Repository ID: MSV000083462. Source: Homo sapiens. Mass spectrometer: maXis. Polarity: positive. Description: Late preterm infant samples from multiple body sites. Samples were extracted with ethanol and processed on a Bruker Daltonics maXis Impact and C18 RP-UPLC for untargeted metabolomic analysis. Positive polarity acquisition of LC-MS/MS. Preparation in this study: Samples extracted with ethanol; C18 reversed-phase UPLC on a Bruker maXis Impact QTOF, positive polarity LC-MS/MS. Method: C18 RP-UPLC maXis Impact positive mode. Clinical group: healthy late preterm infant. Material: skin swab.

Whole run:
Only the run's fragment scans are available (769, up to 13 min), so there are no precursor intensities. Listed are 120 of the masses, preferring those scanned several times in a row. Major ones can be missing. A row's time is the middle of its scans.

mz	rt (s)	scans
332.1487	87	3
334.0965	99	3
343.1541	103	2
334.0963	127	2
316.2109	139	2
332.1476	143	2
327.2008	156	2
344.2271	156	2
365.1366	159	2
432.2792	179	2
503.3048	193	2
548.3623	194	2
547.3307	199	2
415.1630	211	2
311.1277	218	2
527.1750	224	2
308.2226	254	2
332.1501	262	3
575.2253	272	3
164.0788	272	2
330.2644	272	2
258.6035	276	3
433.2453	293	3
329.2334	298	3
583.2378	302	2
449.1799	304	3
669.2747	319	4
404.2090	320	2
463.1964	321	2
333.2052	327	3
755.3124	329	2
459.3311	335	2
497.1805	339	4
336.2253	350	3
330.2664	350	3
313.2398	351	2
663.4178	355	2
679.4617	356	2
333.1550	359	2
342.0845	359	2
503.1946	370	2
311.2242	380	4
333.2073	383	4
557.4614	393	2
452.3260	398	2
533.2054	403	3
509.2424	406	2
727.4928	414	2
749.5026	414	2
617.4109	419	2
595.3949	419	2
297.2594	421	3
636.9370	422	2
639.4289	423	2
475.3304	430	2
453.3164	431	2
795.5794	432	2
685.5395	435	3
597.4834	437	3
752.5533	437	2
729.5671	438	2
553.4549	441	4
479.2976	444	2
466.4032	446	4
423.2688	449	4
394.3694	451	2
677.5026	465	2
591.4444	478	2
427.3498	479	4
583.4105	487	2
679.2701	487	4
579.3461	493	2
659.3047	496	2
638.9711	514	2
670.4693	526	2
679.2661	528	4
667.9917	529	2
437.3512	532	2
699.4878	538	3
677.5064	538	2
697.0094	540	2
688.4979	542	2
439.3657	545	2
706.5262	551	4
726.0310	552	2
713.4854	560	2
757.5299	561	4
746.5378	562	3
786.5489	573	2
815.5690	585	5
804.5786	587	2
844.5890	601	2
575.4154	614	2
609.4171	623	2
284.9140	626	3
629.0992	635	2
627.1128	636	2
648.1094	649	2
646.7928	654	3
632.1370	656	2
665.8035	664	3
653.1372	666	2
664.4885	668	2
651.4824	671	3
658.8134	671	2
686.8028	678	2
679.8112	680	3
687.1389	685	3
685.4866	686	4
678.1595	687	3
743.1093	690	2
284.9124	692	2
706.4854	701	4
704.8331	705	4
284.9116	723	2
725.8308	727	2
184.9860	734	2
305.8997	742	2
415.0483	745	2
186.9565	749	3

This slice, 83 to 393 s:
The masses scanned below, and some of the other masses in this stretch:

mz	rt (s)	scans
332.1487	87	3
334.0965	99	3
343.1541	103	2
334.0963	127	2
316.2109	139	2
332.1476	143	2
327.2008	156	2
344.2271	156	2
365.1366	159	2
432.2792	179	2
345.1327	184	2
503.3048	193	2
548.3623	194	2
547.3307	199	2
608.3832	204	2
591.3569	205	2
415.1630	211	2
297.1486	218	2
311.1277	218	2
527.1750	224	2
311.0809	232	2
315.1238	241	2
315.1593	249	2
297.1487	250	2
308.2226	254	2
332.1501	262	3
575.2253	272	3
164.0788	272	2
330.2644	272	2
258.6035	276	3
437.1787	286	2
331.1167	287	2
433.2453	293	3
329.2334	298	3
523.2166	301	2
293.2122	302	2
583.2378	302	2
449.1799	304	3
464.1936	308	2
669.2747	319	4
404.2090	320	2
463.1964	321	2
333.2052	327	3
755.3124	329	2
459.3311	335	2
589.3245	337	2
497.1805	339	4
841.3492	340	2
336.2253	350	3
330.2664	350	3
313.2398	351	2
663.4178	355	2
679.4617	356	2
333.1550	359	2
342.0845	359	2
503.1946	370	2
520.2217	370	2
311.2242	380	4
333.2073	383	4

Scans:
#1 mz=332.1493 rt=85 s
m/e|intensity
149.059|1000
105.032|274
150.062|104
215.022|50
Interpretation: [M+NH4]+ of C18H18O5: Diethylene glycol dibenzoate, O=C(OCCOCCOC(=O)c1ccccc1)c1ccccc1.
Ranked candidates for C18H18O5 [M+NH4]+:
Diethylene glycol dibenzoate, O=C(OCCOCCOC(=O)c1ccccc1)c1ccccc1, p=97%
something else, p=3%

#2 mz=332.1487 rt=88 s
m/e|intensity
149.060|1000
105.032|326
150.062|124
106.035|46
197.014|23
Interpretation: [M+NH4]+ of C18H18O5: Diethylene glycol dibenzoate, O=C(OCCOCCOC(=O)c1ccccc1)c1ccccc1.
Ranked candidates for C18H18O5 [M+NH4]+:
Diethylene glycol dibenzoate, O=C(OCCOCCOC(=O)c1ccccc1)c1ccccc1, p=97%
something else, p=3%

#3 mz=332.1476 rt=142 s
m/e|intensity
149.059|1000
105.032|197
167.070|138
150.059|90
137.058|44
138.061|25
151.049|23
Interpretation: [M+NH4]+ of C18H18O5: Diethylene glycol dibenzoate, O=C(OCCOCCOC(=O)c1ccccc1)c1ccccc1.
Ranked candidates for C18H18O5 [M+NH4]+:
Diethylene glycol dibenzoate, O=C(OCCOCCOC(=O)c1ccccc1)c1ccccc1, p=96%
something else, p=4%

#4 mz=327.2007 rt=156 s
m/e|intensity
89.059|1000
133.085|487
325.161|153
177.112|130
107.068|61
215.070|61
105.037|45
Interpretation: [M+H]+ of C14H30O8: heptaethylene glycol, OCCOCCOCCOCCOCCOCCOCCO.
Ranked candidates for C14H30O8 [M+H]+:
heptaethylene glycol, OCCOCCOCCOCCOCCOCCOCCO, p=97%
something else, p=3%

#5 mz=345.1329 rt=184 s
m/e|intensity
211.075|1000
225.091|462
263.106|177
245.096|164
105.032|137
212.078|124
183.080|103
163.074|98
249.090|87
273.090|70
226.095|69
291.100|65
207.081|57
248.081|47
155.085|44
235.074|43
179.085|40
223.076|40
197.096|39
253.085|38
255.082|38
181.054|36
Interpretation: C19H21O6+; most likely C19H20O6 as [M+H]+. No structure assigned.
Ranked candidates for C19H20O6 [M+H]+:
carpinontriol B, O=C1CCc2ccc(O)c(c2)-c2cc(ccc2O)CC(O)C(O)C1O, p=13%
Carpinontriol A, O=C1CC(O)C(O)Cc2ccc(O)c(c2)-c2cc(ccc2O)CC1O, p=11%
O=C1CC(O)Cc2ccc(O)c(c2)-c2cc(ccc2O)CC(O)C1O, p=4%
something else, p=72%

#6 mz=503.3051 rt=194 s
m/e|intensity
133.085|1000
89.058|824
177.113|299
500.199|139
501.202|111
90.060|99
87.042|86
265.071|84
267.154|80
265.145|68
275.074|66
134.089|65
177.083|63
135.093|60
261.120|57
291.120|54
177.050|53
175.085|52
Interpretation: [M+H]+ of C22H46O12: undecaethylene glycol, OCCOCCOCCOCCOCCOCCOCCOCCOCCOCCOCCO.
Ranked candidates for C22H46O12 [M+H]+:
undecaethylene glycol, OCCOCCOCCOCCOCCOCCOCCOCCOCCOCCOCCO, p=92%
something else, p=8%

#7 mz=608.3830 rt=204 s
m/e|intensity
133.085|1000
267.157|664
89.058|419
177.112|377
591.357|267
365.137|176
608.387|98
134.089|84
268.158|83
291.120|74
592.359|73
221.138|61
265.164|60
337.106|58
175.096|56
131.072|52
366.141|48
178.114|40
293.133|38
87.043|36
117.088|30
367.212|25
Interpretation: Mass differences fit NH3 to 591.357. Likely HO-PEG13-OH, OCCOCCOCCOCCOCCOCCOCCOCCOCCOCCOCCOCCOCCO (C26H54O14, [M+NH4]+).
Ranked candidates for C26H54O14 [M+NH4]+:
HO-PEG13-OH, OCCOCCOCCOCCOCCOCCOCCOCCOCCOCCOCCOCCOCCO, p=72%
something else, p=28%

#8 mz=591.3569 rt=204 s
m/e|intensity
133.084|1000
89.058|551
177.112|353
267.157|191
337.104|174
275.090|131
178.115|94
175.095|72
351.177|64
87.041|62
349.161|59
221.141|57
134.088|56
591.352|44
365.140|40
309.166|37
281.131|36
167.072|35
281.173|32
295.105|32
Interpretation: Comes out with scan 7, and together they fit one molecule, C26H54O14, as [M+NH4]+ there and [M+H]+ here. Formula C26H54O14, ion [M+H]+. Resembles HO-PEG13-OH (OCCOCCOCCOCCOCCOCCOCCOCCOCCOCCOCCOCCOCCO) but not peak for peak; possibly an isomer.

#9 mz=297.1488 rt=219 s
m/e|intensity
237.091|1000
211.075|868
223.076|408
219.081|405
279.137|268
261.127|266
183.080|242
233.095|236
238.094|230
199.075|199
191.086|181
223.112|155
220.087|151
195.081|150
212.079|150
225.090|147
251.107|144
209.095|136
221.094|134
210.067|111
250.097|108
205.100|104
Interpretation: C19H21O3+; most likely C19H20O3 as [M+H]+. No structure assigned.

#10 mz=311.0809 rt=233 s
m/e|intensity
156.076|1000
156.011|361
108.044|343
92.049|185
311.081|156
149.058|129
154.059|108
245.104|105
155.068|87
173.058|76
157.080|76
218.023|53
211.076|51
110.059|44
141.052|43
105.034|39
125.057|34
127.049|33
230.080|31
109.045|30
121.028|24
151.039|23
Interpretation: [M+H]+, C12H14N4O4S, COc1cc(NS(=O)(=O)c2ccc(N)cc2)nc(OC)n1, Sulfadimethoxine [level 2] Alternative with the same formula: Sulfadoxine (COc1ncnc(NS(=O)(=O)c2ccc(N)cc2)c1OC).

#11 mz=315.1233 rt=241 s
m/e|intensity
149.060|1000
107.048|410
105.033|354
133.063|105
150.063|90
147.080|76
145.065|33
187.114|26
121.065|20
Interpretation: [M+H]+ of C18H18O5: Diethylene glycol dibenzoate, O=C(OCCOCCOC(=O)c1ccccc1)c1ccccc1. Class: Benzene and substituted derivatives.
Ranked candidates for C18H18O5 [M+H]+:
Diethylene glycol dibenzoate, O=C(OCCOCCOC(=O)c1ccccc1)c1ccccc1, p=91%
something else, p=9%

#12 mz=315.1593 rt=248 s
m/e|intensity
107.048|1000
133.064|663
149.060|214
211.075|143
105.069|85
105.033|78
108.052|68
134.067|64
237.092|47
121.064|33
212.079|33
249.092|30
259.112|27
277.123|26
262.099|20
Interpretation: C19H22O4, [M+H]+: Platyphyllonol or an isomer (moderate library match). O=C(CCc1ccc(O)cc1)CC(O)CCc1ccc(O)cc1

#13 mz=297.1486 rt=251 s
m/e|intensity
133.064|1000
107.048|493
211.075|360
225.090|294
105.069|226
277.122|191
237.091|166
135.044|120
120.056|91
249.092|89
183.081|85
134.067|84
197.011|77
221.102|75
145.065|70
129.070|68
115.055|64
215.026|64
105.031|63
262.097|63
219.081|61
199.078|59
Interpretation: Comes out with scan 12, and the two masses fit one molecule, C19H22O4, as [M+H]+ there and [M+H-H2O]+ here. The ion is then C19H21O3+.

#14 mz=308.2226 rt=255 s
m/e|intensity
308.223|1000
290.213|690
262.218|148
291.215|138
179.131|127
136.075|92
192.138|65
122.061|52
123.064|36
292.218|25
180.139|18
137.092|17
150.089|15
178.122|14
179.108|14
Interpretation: C18H30NO3+; most likely C18H29NO3 as [M+H]+. No structure assigned. Class: Pyridines and derivatives.

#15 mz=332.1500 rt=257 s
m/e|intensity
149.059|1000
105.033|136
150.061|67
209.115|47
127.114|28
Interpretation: [M+NH4]+ of C18H18O5: Diethylene glycol dibenzoate, O=C(OCCOCCOC(=O)c1ccccc1)c1ccccc1.
Ranked candidates for C18H18O5 [M+NH4]+:
Diethylene glycol dibenzoate, O=C(OCCOCCOC(=O)c1ccccc1)c1ccccc1, p=96%
something else, p=4%

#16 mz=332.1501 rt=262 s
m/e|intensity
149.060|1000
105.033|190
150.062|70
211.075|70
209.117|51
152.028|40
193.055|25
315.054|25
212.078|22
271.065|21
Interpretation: [M+NH4]+ of C18H18O5: Diethylene glycol dibenzoate, O=C(OCCOCCOC(=O)c1ccccc1)c1ccccc1.
Ranked candidates for C18H18O5 [M+NH4]+:
Diethylene glycol dibenzoate, O=C(OCCOCCOC(=O)c1ccccc1)c1ccccc1, p=95%
something else, p=5%

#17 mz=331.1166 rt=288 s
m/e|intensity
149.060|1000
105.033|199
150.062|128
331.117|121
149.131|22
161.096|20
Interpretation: C18H19O6+; most likely C18H18O6 as [M+H]+. No structure assigned.
Ranked candidates for C18H18O6 [M+H]+:
O=C(OCCOOCCOC(=O)c1ccccc1)c1ccccc1 (in silico), p=11%
O=C(OCCOCCOC(=O)c1ccccc1O)c1ccccc1 (in silico), p=4%
something else, p=85%

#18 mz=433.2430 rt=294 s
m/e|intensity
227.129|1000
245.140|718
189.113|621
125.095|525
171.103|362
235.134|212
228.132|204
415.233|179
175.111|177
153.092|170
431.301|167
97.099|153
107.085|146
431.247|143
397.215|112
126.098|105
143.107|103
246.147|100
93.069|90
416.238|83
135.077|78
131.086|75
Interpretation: Ion formula probably C21H37O9+.

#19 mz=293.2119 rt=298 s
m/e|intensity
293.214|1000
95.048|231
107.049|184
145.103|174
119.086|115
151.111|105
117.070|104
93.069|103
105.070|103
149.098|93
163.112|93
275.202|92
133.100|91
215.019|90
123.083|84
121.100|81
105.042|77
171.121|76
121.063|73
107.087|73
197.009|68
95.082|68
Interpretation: Ion formula C18H29O3+; adduct and structure open.

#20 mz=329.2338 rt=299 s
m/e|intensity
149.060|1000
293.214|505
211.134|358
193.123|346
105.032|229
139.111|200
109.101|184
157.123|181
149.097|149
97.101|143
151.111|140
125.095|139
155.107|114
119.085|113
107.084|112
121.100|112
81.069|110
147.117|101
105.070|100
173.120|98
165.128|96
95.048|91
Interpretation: Mass differences fit 2 H2O to 293.214. Tentatively the lipid FA 18:2;O3 (C18H32O5, [M+H]+).

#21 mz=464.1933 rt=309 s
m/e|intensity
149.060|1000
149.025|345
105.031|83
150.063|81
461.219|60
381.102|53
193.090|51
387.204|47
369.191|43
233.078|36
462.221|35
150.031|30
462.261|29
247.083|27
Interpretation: C23H30NO9+; most likely C23H26O9 as [M+NH4]+. No structure assigned.
Ranked candidates for C23H26O9 [M+NH4]+:
O=C(OCCOCCOC(=O)c1ccccc1C(=O)OCCOCCO)c1ccccc1 (in silico), p=23%
something else, p=77%

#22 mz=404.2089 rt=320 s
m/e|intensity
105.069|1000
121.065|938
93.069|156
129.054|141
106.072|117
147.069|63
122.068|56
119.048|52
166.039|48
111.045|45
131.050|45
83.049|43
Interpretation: C22H30NO6+; most likely C22H26O6 as [M+NH4]+. No structure assigned.
Ranked candidates for C22H26O6 [M+NH4]+:
Cc1ccc(C2OC3COC(c4ccc(C)cc4)OC3C(C(O)CO)O2)cc1, p=47%
Cc1ccc(C2OCC(C(O)C(O)C3COC(c4ccc(C)cc4)O3)O2)cc1, p=9%
Cc1ccccc1C1OC2COC(c3ccccc3C)OC2C(C(O)CO)O1, p=4%
Cc1ccc(C2OCC(C3OC(c4ccc(C)cc4)OC3C(O)CO)O2)cc1, p=3%
something else, p=37%

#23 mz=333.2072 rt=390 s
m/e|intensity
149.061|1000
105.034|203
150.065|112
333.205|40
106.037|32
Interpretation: Ion formula probably C18H30NaO4+. This ion alone may not settle the call.

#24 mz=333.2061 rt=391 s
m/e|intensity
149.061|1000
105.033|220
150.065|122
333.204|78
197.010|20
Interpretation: Ion formula probably C18H30NaO4+. This ion alone may not settle the call.

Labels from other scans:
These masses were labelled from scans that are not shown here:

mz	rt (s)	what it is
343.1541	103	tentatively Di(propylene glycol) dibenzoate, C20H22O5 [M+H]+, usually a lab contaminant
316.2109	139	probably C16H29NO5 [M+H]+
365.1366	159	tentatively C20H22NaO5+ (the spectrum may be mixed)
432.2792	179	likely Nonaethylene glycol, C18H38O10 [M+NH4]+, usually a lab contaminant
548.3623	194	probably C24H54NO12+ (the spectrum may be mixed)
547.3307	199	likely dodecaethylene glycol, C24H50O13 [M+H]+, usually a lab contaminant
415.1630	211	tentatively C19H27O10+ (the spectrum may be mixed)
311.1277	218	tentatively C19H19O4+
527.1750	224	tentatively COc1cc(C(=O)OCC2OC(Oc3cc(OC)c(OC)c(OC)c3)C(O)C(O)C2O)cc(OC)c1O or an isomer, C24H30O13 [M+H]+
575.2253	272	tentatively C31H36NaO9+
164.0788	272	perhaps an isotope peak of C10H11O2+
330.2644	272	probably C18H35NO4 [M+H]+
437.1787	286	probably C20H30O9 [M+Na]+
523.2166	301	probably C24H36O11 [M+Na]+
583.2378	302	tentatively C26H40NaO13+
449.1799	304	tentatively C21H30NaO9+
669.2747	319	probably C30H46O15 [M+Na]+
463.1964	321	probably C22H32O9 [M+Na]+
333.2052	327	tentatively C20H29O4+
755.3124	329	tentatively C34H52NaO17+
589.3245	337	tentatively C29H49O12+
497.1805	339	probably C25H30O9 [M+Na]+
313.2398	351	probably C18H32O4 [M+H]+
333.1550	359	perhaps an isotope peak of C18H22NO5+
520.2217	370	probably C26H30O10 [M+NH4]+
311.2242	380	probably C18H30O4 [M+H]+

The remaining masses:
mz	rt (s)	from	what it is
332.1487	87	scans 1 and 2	Diethylene glycol dibenzoate, C18H18O5 [M+NH4]+, usually a lab contaminant
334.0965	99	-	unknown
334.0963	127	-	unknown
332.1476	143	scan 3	Diethylene glycol dibenzoate, C18H18O5 [M+NH4]+, usually a lab contaminant
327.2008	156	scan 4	heptaethylene glycol, C14H30O8 [M+H]+, usually a lab contaminant
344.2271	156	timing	probably [M+NH4]+ of the molecule that gives 327.2008 (heptaethylene glycol), usually a lab contaminant
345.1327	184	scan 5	probably C19H20O6 [M+H]+
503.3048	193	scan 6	undecaethylene glycol, C22H46O12 [M+H]+, usually a lab contaminant
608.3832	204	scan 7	likely HO-PEG13-OH, C26H54O14 [M+NH4]+, usually a lab contaminant
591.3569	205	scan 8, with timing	probably [M+H]+ of the molecule that gives 608.3832 (likely HO-PEG13-OH), usually a lab contaminant
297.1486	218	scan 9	probably C19H20O3 [M+H]+
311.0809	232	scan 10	putatively Sulfadimethoxine or an isomer, C12H14N4O4S [M+H]+, often an added standard
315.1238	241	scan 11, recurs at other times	Diethylene glycol dibenzoate, C18H18O5 [M+H]+, usually a lab contaminant (perhaps background, or a peak's tail)
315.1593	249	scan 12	tentatively Platyphyllonol or an isomer, C19H22O4 [M+H]+
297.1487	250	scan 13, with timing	probably [M+H-H2O]+ of the molecule that gives 315.1593 (tentatively Platyphyllonol or an isomer)
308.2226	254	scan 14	probably C18H29NO3 [M+H]+
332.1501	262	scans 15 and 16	Diethylene glycol dibenzoate, C18H18O5 [M+NH4]+, usually a lab contaminant
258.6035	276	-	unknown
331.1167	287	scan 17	probably C18H18O6 [M+H]+
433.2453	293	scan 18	tentatively C21H37O9+
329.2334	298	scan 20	tentatively FA 18:2;O3, C18H32O5 [M+H]+
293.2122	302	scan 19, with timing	probably [M+H-2H2O]+ of the molecule that gives 329.2334 (tentatively FA 18:2;O3)
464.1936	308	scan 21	probably C23H26O9 [M+NH4]+
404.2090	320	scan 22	probably C22H26O6 [M+NH4]+
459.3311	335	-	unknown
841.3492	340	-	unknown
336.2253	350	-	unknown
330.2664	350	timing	probably [M+NH4]+ of the molecule that gives 313.2398 (C18H32O4)
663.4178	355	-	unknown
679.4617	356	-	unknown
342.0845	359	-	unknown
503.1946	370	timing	probably [M+H]+ of the molecule that gives 520.2217 (C26H30O10)
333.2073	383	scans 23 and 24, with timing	probably [M+Na]+ of the molecule that gives 311.2242 (C18H30O4)

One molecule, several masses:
- At 156 s, 2 masses probably come from one molecule, heptaethylene glycol (C14H30O8), usually a lab contaminant: 327.2008 [M+H]+ and 344.2271 [M+NH4]+.
- At 204 s, 2 masses probably come from one molecule, likely HO-PEG13-OH (C26H54O14), usually a lab contaminant: 608.3832 [M+NH4]+ and 591.3569 [M+H]+.
- At 249 s, 2 masses probably come from one molecule, tentatively Platyphyllonol or an isomer (C19H22O4): 315.1593 [M+H]+ and 297.1487 [M+H-H2O]+.
- At 298 s, 2 masses probably come from one molecule, tentatively FA 18:2;O3 (C18H32O5): 329.2334 [M+H]+ and 293.2122 [M+H-2H2O]+.
- At 351 s, 2 masses probably come from one molecule, C18H32O4: 313.2398 [M+H]+ and 330.2664 [M+NH4]+.
- At 370 s, 2 masses probably come from one molecule, C26H30O10: 520.2217 [M+NH4]+ and 503.1946 [M+H]+.
- At 380 s, 2 masses probably come from one molecule, C18H30O4: 311.2242 [M+H]+ and 333.2073 [M+Na]+.